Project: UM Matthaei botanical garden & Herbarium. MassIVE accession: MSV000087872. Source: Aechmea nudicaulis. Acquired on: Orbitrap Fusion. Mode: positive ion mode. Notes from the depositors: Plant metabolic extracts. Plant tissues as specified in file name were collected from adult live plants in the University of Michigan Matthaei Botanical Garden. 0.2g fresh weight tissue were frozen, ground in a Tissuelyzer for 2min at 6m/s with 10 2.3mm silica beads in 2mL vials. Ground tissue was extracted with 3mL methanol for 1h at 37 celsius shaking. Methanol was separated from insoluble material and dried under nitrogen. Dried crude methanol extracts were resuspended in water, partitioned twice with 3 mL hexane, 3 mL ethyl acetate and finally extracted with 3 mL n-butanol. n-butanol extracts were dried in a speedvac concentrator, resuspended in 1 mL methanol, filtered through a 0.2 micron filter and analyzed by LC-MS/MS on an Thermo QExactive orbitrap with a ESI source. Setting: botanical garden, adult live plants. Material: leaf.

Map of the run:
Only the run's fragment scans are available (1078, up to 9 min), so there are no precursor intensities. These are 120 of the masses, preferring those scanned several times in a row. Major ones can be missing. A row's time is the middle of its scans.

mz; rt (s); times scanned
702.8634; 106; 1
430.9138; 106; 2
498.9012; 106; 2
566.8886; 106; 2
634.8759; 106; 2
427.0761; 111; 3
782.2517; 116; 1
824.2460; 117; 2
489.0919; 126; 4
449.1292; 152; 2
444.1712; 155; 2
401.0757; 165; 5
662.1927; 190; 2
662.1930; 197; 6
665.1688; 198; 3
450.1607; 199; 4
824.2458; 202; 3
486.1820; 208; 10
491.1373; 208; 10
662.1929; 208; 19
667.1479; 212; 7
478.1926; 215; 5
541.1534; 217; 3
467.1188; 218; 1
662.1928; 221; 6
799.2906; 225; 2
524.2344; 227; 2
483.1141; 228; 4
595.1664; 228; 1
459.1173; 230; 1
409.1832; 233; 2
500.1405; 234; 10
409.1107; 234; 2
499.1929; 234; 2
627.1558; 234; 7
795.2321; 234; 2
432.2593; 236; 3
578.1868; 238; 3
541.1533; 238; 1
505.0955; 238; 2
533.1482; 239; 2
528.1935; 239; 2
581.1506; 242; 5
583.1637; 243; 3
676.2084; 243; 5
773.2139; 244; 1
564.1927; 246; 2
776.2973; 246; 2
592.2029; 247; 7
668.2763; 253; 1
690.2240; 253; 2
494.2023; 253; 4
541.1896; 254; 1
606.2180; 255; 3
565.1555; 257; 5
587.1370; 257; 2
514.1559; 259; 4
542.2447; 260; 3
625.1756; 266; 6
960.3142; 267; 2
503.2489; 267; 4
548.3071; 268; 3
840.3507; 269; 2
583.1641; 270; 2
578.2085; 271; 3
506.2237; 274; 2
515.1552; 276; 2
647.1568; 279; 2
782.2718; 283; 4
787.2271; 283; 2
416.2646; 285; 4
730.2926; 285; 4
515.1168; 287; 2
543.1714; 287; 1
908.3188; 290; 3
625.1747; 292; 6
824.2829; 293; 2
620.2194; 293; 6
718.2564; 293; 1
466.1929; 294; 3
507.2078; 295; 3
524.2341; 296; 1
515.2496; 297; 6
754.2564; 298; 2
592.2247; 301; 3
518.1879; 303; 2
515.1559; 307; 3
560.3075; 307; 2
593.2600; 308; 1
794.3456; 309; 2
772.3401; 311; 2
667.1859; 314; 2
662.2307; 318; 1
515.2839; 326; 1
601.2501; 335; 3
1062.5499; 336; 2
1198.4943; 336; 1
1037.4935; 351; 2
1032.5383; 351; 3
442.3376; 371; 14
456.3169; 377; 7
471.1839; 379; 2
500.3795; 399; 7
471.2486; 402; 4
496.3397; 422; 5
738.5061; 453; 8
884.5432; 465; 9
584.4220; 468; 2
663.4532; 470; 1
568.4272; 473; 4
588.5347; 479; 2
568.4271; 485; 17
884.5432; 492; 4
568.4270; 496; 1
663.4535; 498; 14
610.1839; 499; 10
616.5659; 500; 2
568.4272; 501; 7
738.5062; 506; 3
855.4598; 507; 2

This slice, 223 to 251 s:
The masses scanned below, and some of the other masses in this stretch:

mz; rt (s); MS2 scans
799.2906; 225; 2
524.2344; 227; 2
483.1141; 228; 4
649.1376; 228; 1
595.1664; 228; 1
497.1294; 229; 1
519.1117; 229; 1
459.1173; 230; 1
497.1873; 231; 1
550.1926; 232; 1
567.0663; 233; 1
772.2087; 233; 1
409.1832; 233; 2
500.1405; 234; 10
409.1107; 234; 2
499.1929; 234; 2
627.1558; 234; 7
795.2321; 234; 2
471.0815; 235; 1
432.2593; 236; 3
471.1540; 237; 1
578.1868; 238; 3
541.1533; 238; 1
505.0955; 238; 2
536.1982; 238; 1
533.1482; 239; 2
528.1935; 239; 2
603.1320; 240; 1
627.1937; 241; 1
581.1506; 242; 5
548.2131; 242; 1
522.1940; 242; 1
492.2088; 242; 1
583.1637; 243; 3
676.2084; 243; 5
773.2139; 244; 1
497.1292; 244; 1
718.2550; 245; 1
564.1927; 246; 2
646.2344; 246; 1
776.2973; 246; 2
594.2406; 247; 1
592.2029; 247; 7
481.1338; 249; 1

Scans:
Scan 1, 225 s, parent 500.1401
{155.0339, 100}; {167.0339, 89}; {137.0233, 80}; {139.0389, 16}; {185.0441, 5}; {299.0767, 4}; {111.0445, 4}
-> Likely formula C21H22O13 ([M+NH4]+, ion C21H26NO13+). Estimated probability 0.99.
Annotated peaks:
111.0445 = C6H7O2+
137.0233 = C7H5O3+
139.0389 = C7H7O3+
155.0339 = C7H7O4+
167.0339 = C8H7O4+
185.0441 = C8H9O5+
299.0767 = C13H15O8+
Possible structures for C21H22O13 [M+NH4]+ (probability):
O=C(O)Cc1c(O)cc(OC2OC(CO)C(O)C(O)C2O)cc1OC(=O)c1ccc(O)c(O)c1 15%
O=C(O)Cc1c(O)cc(O)cc1OC1OC(COC(=O)c2ccc(O)c(O)c2)C(O)C(O)C1O (in silico) 4%
other 81%

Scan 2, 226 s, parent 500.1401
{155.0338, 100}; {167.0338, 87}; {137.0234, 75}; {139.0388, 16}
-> Likely formula C21H22O13 ([M+NH4]+, ion C21H26NO13+). Estimated probability 0.99.
Annotated peaks:
137.0234 = C7H5O3+
139.0388 = C7H7O3+
155.0338 = C7H7O4+
167.0338 = C8H7O4+
Possible structures for C21H22O13 [M+NH4]+ (probability):
O=C(O)Cc1c(O)cc(OC2OC(CO)C(O)C(O)C2O)cc1OC(=O)c1ccc(O)c(O)c1 15%
O=C(O)Cc1c(O)cc(O)cc1OC1OC(COC(=O)c2ccc(O)c(O)c2)C(O)C(O)C1O (in silico) 4%
other 81%

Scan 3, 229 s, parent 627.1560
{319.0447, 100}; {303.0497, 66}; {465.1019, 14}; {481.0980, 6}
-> Likely formula C27H30O17 ([M+H]+, ion C27H31O17+). Estimated probability 0.97.
Annotated peaks:
303.0497 = C15H11O7+
319.0447 = C15H11O8+
465.1019 = C21H21O12+
481.0980 = C21H21O13+

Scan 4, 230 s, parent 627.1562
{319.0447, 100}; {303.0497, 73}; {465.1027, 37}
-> Likely formula C27H30O17 ([M+H]+, ion C27H31O17+). Estimated probability 0.96. Class: Flavonoids.
Annotated peaks:
303.0497 = C15H11O7+
319.0447 = C15H11O8+
465.1027 = C21H21O12+

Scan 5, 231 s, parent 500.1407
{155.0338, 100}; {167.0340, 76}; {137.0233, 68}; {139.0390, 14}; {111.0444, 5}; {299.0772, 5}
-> Likely formula C21H22O13 ([M+NH4]+, ion C21H26NO13+). Estimated probability 0.99.
Annotated peaks:
111.0444 = C6H7O2+
137.0233 = C7H5O3+
139.0390 = C7H7O3+
155.0338 = C7H7O4+
167.0340 = C8H7O4+
299.0772 = C13H15O8+
Possible structures for C21H22O13 [M+NH4]+ (probability):
O=C(O)Cc1c(O)cc(OC2OC(CO)C(O)C(O)C2O)cc1OC(=O)c1ccc(O)c(O)c1 15%
O=C(O)Cc1c(O)cc(O)cc1OC1OC(COC(=O)c2ccc(O)c(O)c2)C(O)C(O)C1O (in silico) 4%
other 81%

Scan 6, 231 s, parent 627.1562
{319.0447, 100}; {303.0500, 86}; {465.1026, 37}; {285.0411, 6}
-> Likely formula C27H30O17 ([M+H]+, ion C27H31O17+). Estimated probability 0.96. Class: Flavonoids.
Annotated peaks:
303.0500 = C15H11O7+
319.0447 = C15H11O8+
465.1026 = C21H21O12+

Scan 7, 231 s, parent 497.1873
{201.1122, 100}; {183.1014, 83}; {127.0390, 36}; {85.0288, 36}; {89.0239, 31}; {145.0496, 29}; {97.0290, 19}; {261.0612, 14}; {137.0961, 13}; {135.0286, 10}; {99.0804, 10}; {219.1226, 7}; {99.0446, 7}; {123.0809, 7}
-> Ion formula C20H33O14+; adduct and structure open. Estimated probability 0.91.
Annotated peaks:
85.0288 = C4H5O2+
89.0239 = C3H5O3+
97.0290 = C5H5O2+
99.0446 = C5H7O2+
99.0804 = C6H11O+
123.0809 = C8H11O+
127.0390 = C6H7O3+
135.0286 = C4H7O5+
137.0961 = C9H13O+
145.0496 = C6H9O4+
183.1014 = C10H15O3+
201.1122 = C10H17O4+
219.1226 = C10H19O5+
261.0612 = C10H13O8+

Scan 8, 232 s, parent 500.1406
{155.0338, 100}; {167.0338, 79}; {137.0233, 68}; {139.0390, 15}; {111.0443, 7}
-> Likely formula C21H22O13 ([M+NH4]+, ion C21H26NO13+). Estimated probability 0.99.
Annotated peaks:
111.0443 = C6H7O2+
137.0233 = C7H5O3+
139.0390 = C7H7O3+
155.0338 = C7H7O4+
167.0338 = C8H7O4+
Possible structures for C21H22O13 [M+NH4]+ (probability):
O=C(O)Cc1c(O)cc(OC2OC(CO)C(O)C(O)C2O)cc1OC(=O)c1ccc(O)c(O)c1 15%
O=C(O)Cc1c(O)cc(O)cc1OC1OC(COC(=O)c2ccc(O)c(O)c2)C(O)C(O)C1O (in silico) 4%
other 81%

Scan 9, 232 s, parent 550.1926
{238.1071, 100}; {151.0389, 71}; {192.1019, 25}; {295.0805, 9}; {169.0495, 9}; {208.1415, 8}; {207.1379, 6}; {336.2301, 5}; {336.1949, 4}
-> Likely formula C26H31NO12 ([M+H]+, ion C26H32NO12+). Estimated probability 0.94.
Annotated peaks:
151.0389 = C8H7O3+
169.0495 = C8H9O4+
192.1019 = C11H14NO2+
207.1379 = C13H19O2+
238.1071 = C12H16NO4+

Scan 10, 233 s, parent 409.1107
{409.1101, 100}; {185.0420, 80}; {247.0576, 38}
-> Tentatively Sinapic acid O-glucoside, COc1cc(C=CC(=O)O)cc(OC)c1OC1OC(CO)C(O)C(O)C1O or a related isomer (C17H22O10, [M+Na]+). Estimated probability 0.50.
Annotated peaks:
185.0420 = C6H10NaO5+
247.0576 = C11H12NaO5+
409.1101 = C17H22NaO10+ (precursor)

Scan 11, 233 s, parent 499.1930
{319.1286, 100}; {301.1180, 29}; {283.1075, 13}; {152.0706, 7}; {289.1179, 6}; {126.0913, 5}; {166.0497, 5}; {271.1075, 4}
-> Likely formula C22H30N2O11 ([M+H]+, ion C22H31N2O11+). Estimated probability 0.86.
Annotated peaks:
126.0913 = C7H12NO+
152.0706 = C8H10NO2+
166.0497 = C8H8NO3+
271.1075 = C15H15N2O3+
289.1179 = C15H17N2O4+
301.1180 = C16H17N2O4+
319.1286 = C16H19N2O5+

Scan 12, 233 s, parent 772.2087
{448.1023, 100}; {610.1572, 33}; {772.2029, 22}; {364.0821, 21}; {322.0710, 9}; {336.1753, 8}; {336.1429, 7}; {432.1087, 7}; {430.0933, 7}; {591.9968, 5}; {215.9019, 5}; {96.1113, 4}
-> Losses from the precursor: C6H10O5 to 610.1572, C12H20O10 to 448.1023.

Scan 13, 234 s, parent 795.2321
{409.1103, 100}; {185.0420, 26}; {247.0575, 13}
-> Elutes with scan 10, and together they fit one molecule, C17H22O10, as [M+Na]+ there and [2M+Na]+ here. So this ion is probably C34H44NaO20+.
Annotated peaks:
185.0420 = C6H10NaO5+
247.0575 = C11H12NaO5+
409.1103 = C17H22NaO10+

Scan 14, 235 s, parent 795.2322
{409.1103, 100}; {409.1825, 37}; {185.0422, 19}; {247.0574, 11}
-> Elutes with scan 10, and the two masses fit one molecule, C17H22O10, as [M+Na]+ there and [2M+Na]+ here. That would make the ion C34H44NaO20+.
Annotated peaks:
185.0422 = C6H10NaO5+
247.0574 = C11H12NaO5+
409.1103 = C17H22NaO10+
409.1825 = C19H30NaO8+

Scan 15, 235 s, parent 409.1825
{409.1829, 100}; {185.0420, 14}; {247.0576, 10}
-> Best ion formula, uncertain: C19H30NaO8+. Estimated probability 0.67.
Annotated peaks:
185.0420 = C6H10NaO5+
247.0576 = C11H12NaO5+
409.1829 = C19H30NaO8+ (precursor)

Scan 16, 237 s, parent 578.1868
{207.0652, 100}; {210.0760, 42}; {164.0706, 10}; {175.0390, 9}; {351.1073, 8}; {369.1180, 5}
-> Ion formula C27H32NO13+; adduct and structure open. Estimated probability 1.00. Class: Organooxygen compounds.
Annotated peaks:
164.0706 = C9H10NO2+
175.0390 = C10H7O3+
207.0652 = C11H11O4+
210.0760 = C10H12NO4+
351.1073 = C17H19O8+
369.1180 = C17H21O9+

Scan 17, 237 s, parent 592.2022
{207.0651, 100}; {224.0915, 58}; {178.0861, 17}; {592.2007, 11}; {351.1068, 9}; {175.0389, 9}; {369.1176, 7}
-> Likely formula C28H33NO13 ([M+H]+, ion C28H34NO13+). Estimated probability 0.99.
Annotated peaks:
175.0389 = C10H7O3+
178.0861 = C10H12NO2+
207.0651 = C11H11O4+
224.0915 = C11H14NO4+
351.1068 = C17H19O8+
369.1176 = C17H21O9+
592.2007 = C28H34NO13+ (precursor)

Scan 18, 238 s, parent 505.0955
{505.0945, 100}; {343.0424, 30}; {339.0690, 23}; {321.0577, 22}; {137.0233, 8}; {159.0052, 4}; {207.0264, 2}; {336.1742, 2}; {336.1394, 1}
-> This mass peaks at the same time as that of scan 1, and the two masses fit one molecule, C21H22O13, as [M+NH4]+ there and [M+Na]+ here. That would make the ion C21H22NaO13+.
Annotated peaks:
137.0233 = C7H5O3+
159.0052 = C7H4NaO3+
207.0264 = C8H8NaO5+
321.0577 = C13H14NaO8+
339.0690 = C13H16NaO9+
343.0424 = C15H12NaO8+
505.0945 = C21H22NaO13+ (precursor)
Possible structures for C21H22O13 [M+Na]+ (probability):
O=C(Cc1c(O)cc(O)cc1OC(=O)c1ccc(O)c(O)c1)OC1OC(CO)C(O)C(O)C1O 7%
O=C(O)Cc1c(O)cc(OC2OC(CO)C(O)C(O)C2O)cc1OC(=O)c1ccc(O)c(O)c1 4%
other 89%

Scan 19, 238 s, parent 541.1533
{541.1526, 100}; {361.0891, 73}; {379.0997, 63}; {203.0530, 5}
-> [M+Na]+ of C22H30O14; probably Sibiricose A5, COc1cc(C=CC(=O)OC2C(O)C(CO)OC2(CO)OC2OC(CO)C(O)C(O)C2O)ccc1O or a near isomer. Estimated probability 0.87. Class: Cinnamic acids and derivatives.
Annotated peaks:
203.0530 = C6H12NaO6+
361.0891 = C16H18NaO8+
379.0997 = C16H20NaO9+
541.1526 = C22H30NaO14+ (precursor)
Possible structures for C22H30O14 [M+Na]+ (probability):
Sibiricose A5, COc1cc(C=CC(=O)OC2C(O)C(CO)OC2(CO)OC2OC(CO)C(O)C(O)C2O)ccc1O 8%
COc1cc(C=CC(=O)OCC2OC(CO)(OC3OC(CO)C(O)C(O)C3O)C(O)C2O)ccc1O 4%
other 88%

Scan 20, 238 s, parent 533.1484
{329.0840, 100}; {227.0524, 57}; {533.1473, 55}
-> Best ion formula, uncertain: C20H30NaO15+. Estimated probability 0.81. Class: Carboxylic acids and derivatives.
Annotated peaks:
227.0524 = C8H12NaO6+
329.0840 = C12H18NaO9+
533.1473 = C20H30NaO15+ (precursor)
Possible structures for C20H30O15 [M+Na]+ (probability):
CC(=O)OCC1OC(OC2(COC(C)=O)OC(CO)C(O)C2O)C(OC(C)=O)C(O)C1OC(C)=O 7%
CC(=O)OCC1OC(OC2(COC(C)=O)OC(CO)C(O)C2O)C(OC(C)=O)C(OC(C)=O)C1O 4%
other 89%

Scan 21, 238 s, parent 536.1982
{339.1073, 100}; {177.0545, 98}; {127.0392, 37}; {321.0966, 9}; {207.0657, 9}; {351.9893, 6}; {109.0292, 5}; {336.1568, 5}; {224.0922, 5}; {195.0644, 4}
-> Elutes with scan 19, and the two masses fit one molecule, C22H30O14, as [M+Na]+ there and [M+NH4]+ here. The ion is then C22H34NO14+.
Annotated peaks:
109.0292 = C6H5O2+
127.0392 = C6H7O3+
177.0545 = C10H9O3+
195.0644 = C10H11O4+
339.1073 = C16H19O8+

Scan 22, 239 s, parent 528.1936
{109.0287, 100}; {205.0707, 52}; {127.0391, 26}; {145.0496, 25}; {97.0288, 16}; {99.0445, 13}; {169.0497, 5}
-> Tentatively CC(=O)OCC1OC(OC2(COC(C)=O)OC(CO)C(O)C2O)C(OC(C)=O)C(OC(C)=O)C1O or a related isomer (C20H30O15, [M+NH4]+). Estimated probability 0.51. Class: Carboxylic acids and derivatives.
Annotated peaks:
97.0288 = C5H5O2+
99.0445 = C5H7O2+
109.0287 = C6H5O2+
127.0391 = C6H7O3+
145.0496 = C6H9O4+
169.0497 = C8H9O4+
205.0707 = C8H13O6+
Possible structures for C20H30O15 [M+NH4]+ (probability):
CC(=O)OCC1OC(OC2(COC(C)=O)OC(CO)C(O)C2O)C(OC(C)=O)C(OC(C)=O)C1O 22%
CC(=O)OC1C(OC2(CO)OC(CO)C(OC(C)=O)C2OC(C)=O)OC(CO)C(O)C1OC(C)=O 5%
CC(=O)OCC1OC(OC2OC(COC(C)=O)C(OC(C)=O)C(OC(C)=O)C2O)C(O)C(O)C1O 4%
other 69%

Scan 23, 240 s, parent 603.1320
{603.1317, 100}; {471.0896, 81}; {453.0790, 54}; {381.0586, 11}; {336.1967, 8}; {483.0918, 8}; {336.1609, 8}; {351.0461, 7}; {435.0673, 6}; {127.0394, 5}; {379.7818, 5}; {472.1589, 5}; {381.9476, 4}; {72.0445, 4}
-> Tentatively O=c1cc(-c2ccc(O)c(O)c2)oc2cc(O)c(C3OC(CO)C(O)C(O)C3OC3OCC(O)C(O)C3O)c(O)c12 or a related isomer (C26H28O15, [M+Na]+). Estimated probability 0.52.
Annotated peaks:
127.0394 = C6H7O3+
381.0586 = C18H14NaO8+
453.0790 = C21H18NaO10+
471.0896 = C21H20NaO11+
603.1317 = C26H28NaO15+ (precursor)

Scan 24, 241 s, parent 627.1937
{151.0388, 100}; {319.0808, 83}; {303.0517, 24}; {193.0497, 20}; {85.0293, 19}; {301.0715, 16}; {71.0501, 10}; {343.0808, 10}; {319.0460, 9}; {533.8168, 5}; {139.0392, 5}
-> Likely formula C28H34O16 ([M+H]+, ion C28H35O16+). Estimated probability 0.97.
Annotated peaks:
71.0501 = C4H7O+
85.0293 = C4H5O2+
139.0392 = C7H7O3+
151.0388 = C8H7O3+
193.0497 = C10H9O4+
301.0715 = C16H13O6+
319.0460 = C15H11O8+
319.0808 = C16H15O7+
343.0808 = C18H15O7+

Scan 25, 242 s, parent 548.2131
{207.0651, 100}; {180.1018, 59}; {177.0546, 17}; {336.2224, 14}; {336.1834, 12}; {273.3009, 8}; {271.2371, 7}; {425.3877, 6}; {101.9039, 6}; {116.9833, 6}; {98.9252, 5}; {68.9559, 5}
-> Best ion formula, uncertain: C27H34NO11+. Estimated probability 0.55.
Annotated peaks:
177.0546 = C10H9O3+
180.1018 = C10H14NO2+
207.0651 = C11H11O4+

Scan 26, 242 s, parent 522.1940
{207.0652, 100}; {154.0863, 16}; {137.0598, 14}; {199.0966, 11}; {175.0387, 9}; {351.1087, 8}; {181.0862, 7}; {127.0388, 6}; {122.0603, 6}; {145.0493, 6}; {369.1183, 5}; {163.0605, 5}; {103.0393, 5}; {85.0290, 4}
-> Best ion formula, uncertain: C23H33NNaO11+. Another ion of the same compound would help confirm this. Estimated probability 0.72.
Annotated peaks:
85.0290 = C4H5O2+
103.0393 = C4H7O3+
122.0603 = C7H8NO+
127.0388 = C6H7O3+
137.0598 = C8H9O2+
145.0493 = C6H9O4+
154.0863 = C8H12NO2+
163.0605 = C6H11O5+
175.0387 = C10H7O3+
181.0862 = C10H13O3+
199.0966 = C10H15O4+
207.0652 = C11H11O4+
351.1087 = C17H19O8+
369.1183 = C17H21O9+

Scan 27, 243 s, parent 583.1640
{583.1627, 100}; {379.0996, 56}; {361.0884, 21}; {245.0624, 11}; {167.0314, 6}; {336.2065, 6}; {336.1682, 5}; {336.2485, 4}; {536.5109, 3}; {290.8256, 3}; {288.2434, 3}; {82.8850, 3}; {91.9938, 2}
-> Tentatively COc1cc(C=CC(=O)OC2C(O)C(CO)OC2(CO)OC2OC(COC(C)=O)C(O)C(O)C2O)ccc1O or a related isomer (C24H32O15, [M+Na]+). Estimated probability 0.52. Class: Cinnamic acids and derivatives.
Annotated peaks:
167.0314 = C6H8NaO4+
379.0996 = C16H20NaO9+
583.1627 = C24H32NaO15+ (precursor)
Possible structures for C24H32O15 [M+Na]+ (probability):
COc1cc(C=CC(=O)OC2C(O)C(CO)OC2(CO)OC2OC(COC(C)=O)C(O)C(O)C2O)ccc1O 18%
COc1cc(C=CC(=O)OCC2OC(CO)(OC3OC(COC(C)=O)C(O)C(O)C3O)C(O)C2O)ccc1O 9%
COc1cc(C=CC(=O)OC2C(O)C(CO)OC2(CO)OC2OC(CO)C(O)C(O)C2OC(C)=O)ccc1O (in silico) 6%
other 67%

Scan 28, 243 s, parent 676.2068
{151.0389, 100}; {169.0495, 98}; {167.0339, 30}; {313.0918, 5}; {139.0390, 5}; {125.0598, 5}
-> Likely formula C28H34O18 ([M+NH4]+, ion C28H38NO18+). Estimated probability 0.96.
Annotated peaks:
125.0598 = C7H9O2+
139.0390 = C7H7O3+
151.0389 = C8H7O3+
167.0339 = C8H7O4+
169.0495 = C8H9O4+
313.0918 = C14H17O8+

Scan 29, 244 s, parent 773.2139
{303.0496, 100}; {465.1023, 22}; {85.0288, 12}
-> Likely formula C33H40O21 ([M+H]+, ion C33H41O21+). Estimated probability 1.00. Class: Flavonoids.
Annotated peaks:
85.0288 = C4H5O2+
303.0496 = C15H11O7+
465.1023 = C21H21O12+
Possible structures for C33H40O21 [M+H]+ (probability):
CC1OC(OC2C(Oc3c(-c4ccc(O)c(O)c4)oc4cc(OC5OC(CO)C(O)C(O)C5O)cc(O)c4c3=O)OC(CO)C(O)C2O)C(O)C(O)C1O 8%
CC1OC(OCC2OC(Oc3c(-c4ccc(O)cc4)oc4cc(O)c(OC5OC(CO)C(O)C(O)C5O)c(O)c4c3=O)C(O)C(O)C2O)C(O)C(O)C1O 4%
CC1OC(OCC2OC(Oc3cc(O)c4c(=O)c(OC5OC(CO)C(O)C(O)C5O)c(-c5ccc(O)c(O)c5)oc4c3)C(O)C(O)C2O)C(O)C(O)C1O 3%
other 85%

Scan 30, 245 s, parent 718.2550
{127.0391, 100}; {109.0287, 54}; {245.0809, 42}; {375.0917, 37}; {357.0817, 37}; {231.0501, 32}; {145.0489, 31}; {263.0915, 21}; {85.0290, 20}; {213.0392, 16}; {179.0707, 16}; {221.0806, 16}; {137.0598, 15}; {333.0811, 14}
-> Best ion formula, uncertain: C31H44NO18+. Estimated probability 0.78.
Annotated peaks:
85.0290 = C4H5O2+
109.0287 = C6H5O2+
127.0391 = C6H7O3+
137.0598 = C8H9O2+
145.0489 = C6H9O4+
179.0707 = C10H11O3+
213.0392 = C9H9O6+
221.0806 = C12H13O4+
231.0501 = C9H11O7+
245.0809 = C14H13O4+
263.0915 = C14H15O5+
333.0811 = C13H17O10+
357.0817 = C15H17O10+
375.0917 = C15H19O11+

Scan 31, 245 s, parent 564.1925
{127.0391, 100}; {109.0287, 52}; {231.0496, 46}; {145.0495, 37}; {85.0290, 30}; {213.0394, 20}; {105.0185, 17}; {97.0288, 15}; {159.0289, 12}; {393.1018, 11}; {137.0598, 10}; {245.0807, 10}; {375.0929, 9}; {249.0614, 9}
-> Likely formula C23H30O15 ([M+NH4]+, ion C23H34NO15+). Estimated probability 0.99.
Annotated peaks:
85.0290 = C4H5O2+
97.0288 = C5H5O2+
105.0185 = C3H5O4+
109.0287 = C6H5O2+
127.0391 = C6H7O3+
137.0598 = C8H9O2+
145.0495 = C6H9O4+
159.0289 = C6H7O5+
213.0394 = C9H9O6+
231.0496 = C9H11O7+
245.0807 = C14H13O4+
249.0614 = C9H13O8+
375.0929 = C15H19O11+

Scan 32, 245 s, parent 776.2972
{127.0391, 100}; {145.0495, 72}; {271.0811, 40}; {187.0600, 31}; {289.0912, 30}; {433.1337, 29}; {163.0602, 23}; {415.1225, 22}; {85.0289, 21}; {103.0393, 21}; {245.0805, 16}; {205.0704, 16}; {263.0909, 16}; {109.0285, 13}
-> Likely formula C34H46O19 ([M+NH4]+, ion C34H50NO19+). Estimated probability 0.83.
Annotated peaks:
85.0289 = C4H5O2+
103.0393 = C4H7O3+
109.0285 = C6H5O2+
127.0391 = C6H7O3+
145.0495 = C6H9O4+
163.0602 = C6H11O5+
187.0600 = C8H11O5+
205.0704 = C8H13O6+
245.0805 = C14H13O4+
263.0909 = C14H15O5+
271.0811 = C12H15O7+
289.0912 = C12H17O8+
433.1337 = C18H25O12+

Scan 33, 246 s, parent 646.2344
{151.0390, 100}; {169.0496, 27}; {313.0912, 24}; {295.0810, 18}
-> Likely formula C28H36O16 ([M+NH4]+, ion C28H40NO16+). Estimated probability 0.99. Class: Tannins.
Annotated peaks:
151.0390 = C8H7O3+
169.0496 = C8H9O4+
295.0810 = C14H15O7+
313.0912 = C14H17O8+

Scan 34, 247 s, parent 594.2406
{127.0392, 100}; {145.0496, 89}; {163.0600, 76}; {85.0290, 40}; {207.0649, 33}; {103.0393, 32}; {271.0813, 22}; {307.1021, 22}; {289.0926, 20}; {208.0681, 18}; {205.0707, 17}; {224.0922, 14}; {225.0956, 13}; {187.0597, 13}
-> Likely formula C25H36O15 ([M+NH4]+, ion C25H40NO15+). Estimated probability 0.97. Class: Saccharolipids.
Annotated peaks:
85.0290 = C4H5O2+
103.0393 = C4H7O3+
127.0392 = C6H7O3+
145.0496 = C6H9O4+
163.0600 = C6H11O5+
187.0597 = C8H11O5+
205.0707 = C8H13O6+
207.0649 = C11H11O4+
224.0922 = C11H14NO4+
271.0813 = C12H15O7+
289.0926 = C12H17O8+
307.1021 = C12H19O9+

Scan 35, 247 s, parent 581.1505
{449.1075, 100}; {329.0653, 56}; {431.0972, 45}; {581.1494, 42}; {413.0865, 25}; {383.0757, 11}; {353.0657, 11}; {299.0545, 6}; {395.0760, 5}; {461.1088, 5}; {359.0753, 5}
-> Comes out with scan 23, and together they fit one molecule, C26H28O15, as [M+Na]+ there and [M+H]+ here. That would make the ion C26H29O15+.
Annotated peaks:
299.0545 = C16H11O6+
329.0653 = C17H13O7+
353.0657 = C19H13O7+
359.0753 = C18H15O8+
383.0757 = C20H15O8+
413.0865 = C21H17O9+
431.0972 = C21H19O10+
449.1075 = C21H21O11+
461.1088 = C22H21O11+
581.1494 = C26H29O15+ (precursor)

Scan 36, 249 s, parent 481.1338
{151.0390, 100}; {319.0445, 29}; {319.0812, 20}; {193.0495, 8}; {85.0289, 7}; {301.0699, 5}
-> Likely formula C22H24O12 ([M+H]+, ion C22H25O12+). Estimated probability 0.85.
Annotated peaks:
85.0289 = C4H5O2+
151.0390 = C8H7O3+
193.0495 = C10H9O4+
319.0445 = C15H11O8+
319.0812 = C16H15O7+

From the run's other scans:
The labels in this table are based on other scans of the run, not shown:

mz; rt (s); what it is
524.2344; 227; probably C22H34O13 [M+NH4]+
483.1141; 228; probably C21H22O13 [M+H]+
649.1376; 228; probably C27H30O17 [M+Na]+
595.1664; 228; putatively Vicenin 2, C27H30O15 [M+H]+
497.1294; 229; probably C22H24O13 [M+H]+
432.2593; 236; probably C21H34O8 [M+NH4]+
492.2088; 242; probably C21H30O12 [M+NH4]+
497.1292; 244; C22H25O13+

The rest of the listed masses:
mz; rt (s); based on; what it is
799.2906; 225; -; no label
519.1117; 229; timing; probably [M+Na]+ of the molecule that gives 497.1294 (C22H24O13)
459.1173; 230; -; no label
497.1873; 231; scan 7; C20H33O14+
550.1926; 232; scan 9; probably C26H31NO12 [M+H]+
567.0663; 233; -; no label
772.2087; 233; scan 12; no label
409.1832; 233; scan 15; tentatively C19H30NaO8+
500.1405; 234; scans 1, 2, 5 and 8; probably C21H22O13 [M+NH4]+
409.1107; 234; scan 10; tentatively Sinapic acid O-glucoside or an isomer, C17H22O10 [M+Na]+
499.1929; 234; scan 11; probably C22H30N2O11 [M+H]+
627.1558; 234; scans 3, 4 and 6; probably C27H30O17 [M+H]+
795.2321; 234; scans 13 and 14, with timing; probably [2M+Na]+ of the molecule that gives 409.1107 (tentatively Sinapic acid O-glucoside or an isomer)
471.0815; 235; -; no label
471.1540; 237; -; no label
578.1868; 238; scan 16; C27H32NO13+
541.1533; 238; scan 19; likely Sibiricose A5 or an isomer, C22H30O14 [M+Na]+
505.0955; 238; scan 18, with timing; probably [M+Na]+ of the molecule that gives 500.1405 (C21H22O13)
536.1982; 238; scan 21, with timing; probably [M+NH4]+ of the molecule that gives 541.1533 (likely Sibiricose A5 or an isomer)
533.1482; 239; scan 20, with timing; probably [M+Na]+ of the molecule that gives 528.1935 (C20H30O15)
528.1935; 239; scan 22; tentatively CC(=O)OCC1OC(OC2(COC(C)=O)OC(CO)C(O)C2O)C(OC(C)=O)C(OC(C)=O)C1O or an isomer, C20H30O15 [M+NH4]+
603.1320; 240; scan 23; tentatively O=c1cc(-c2ccc(O)c(O)c2)oc2cc(O)c(C3OC(CO)C(O)C(O)C3OC3OCC(O)C(O)C3O)c(O)c12 or an isomer, C26H28O15 [M+Na]+
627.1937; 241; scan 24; probably C28H34O16 [M+H]+
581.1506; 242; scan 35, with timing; probably [M+H]+ of the molecule that gives 603.1320 (C26H28O15)
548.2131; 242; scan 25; tentatively C27H34NO11+
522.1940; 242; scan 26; tentatively C23H33NNaO11+
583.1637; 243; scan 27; tentatively COc1cc(C=CC(=O)OC2C(O)C(CO)OC2(CO)OC2OC(COC(C)=O)C(O)C(O)C2O)ccc1O or an isomer, C24H32O15 [M+Na]+
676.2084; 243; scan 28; probably C28H34O18 [M+NH4]+
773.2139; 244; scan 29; probably C33H40O21 [M+H]+
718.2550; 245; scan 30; tentatively C31H44NO18+
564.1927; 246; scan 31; probably C23H30O15 [M+NH4]+
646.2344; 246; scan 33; probably C28H36O16 [M+NH4]+
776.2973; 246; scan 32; probably C34H46O19 [M+NH4]+
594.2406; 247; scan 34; probably C25H36O15 [M+NH4]+
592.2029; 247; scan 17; probably C28H33NO13 [M+H]+
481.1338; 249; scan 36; probably C22H24O12 [M+H]+

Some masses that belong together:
- At 229 s, 2 masses probably come from one molecule, C22H24O13: 497.1294 [M+H]+ and 519.1117 [M+Na]+.
- At 234 s, 2 masses probably come from one molecule, C21H22O13: 500.1405 [M+NH4]+ and 505.0955 [M+Na]+.
- At 234 s, 2 masses probably come from one molecule, tentatively Sinapic acid O-glucoside or an isomer (C17H22O10): 409.1107 [M+Na]+ and 795.2321 [2M+Na]+.
- At 238 s, 2 masses probably come from one molecule, likely Sibiricose A5 or an isomer (C22H30O14): 541.1533 [M+Na]+ and 536.1982 [M+NH4]+.
- At 239 s, 2 masses probably come from one molecule, tentatively CC(=O)OCC1OC(OC2(COC(C)=O)OC(CO)C(O)C2O)C(OC(C)=O)C(OC(C)=O)C1O or an isomer (C20H30O15): 528.1935 [M+NH4]+ and 533.1482 [M+Na]+.
- At 240 s, 2 masses probably come from one molecule, tentatively O=c1cc(-c2ccc(O)c(O)c2)oc2cc(O)c(C3OC(CO)C(O)C(O)C3OC3OCC(O)C(O)C3O)c(O)c12 or an isomer (C26H28O15): 603.1320 [M+Na]+ and 581.1506 [M+H]+.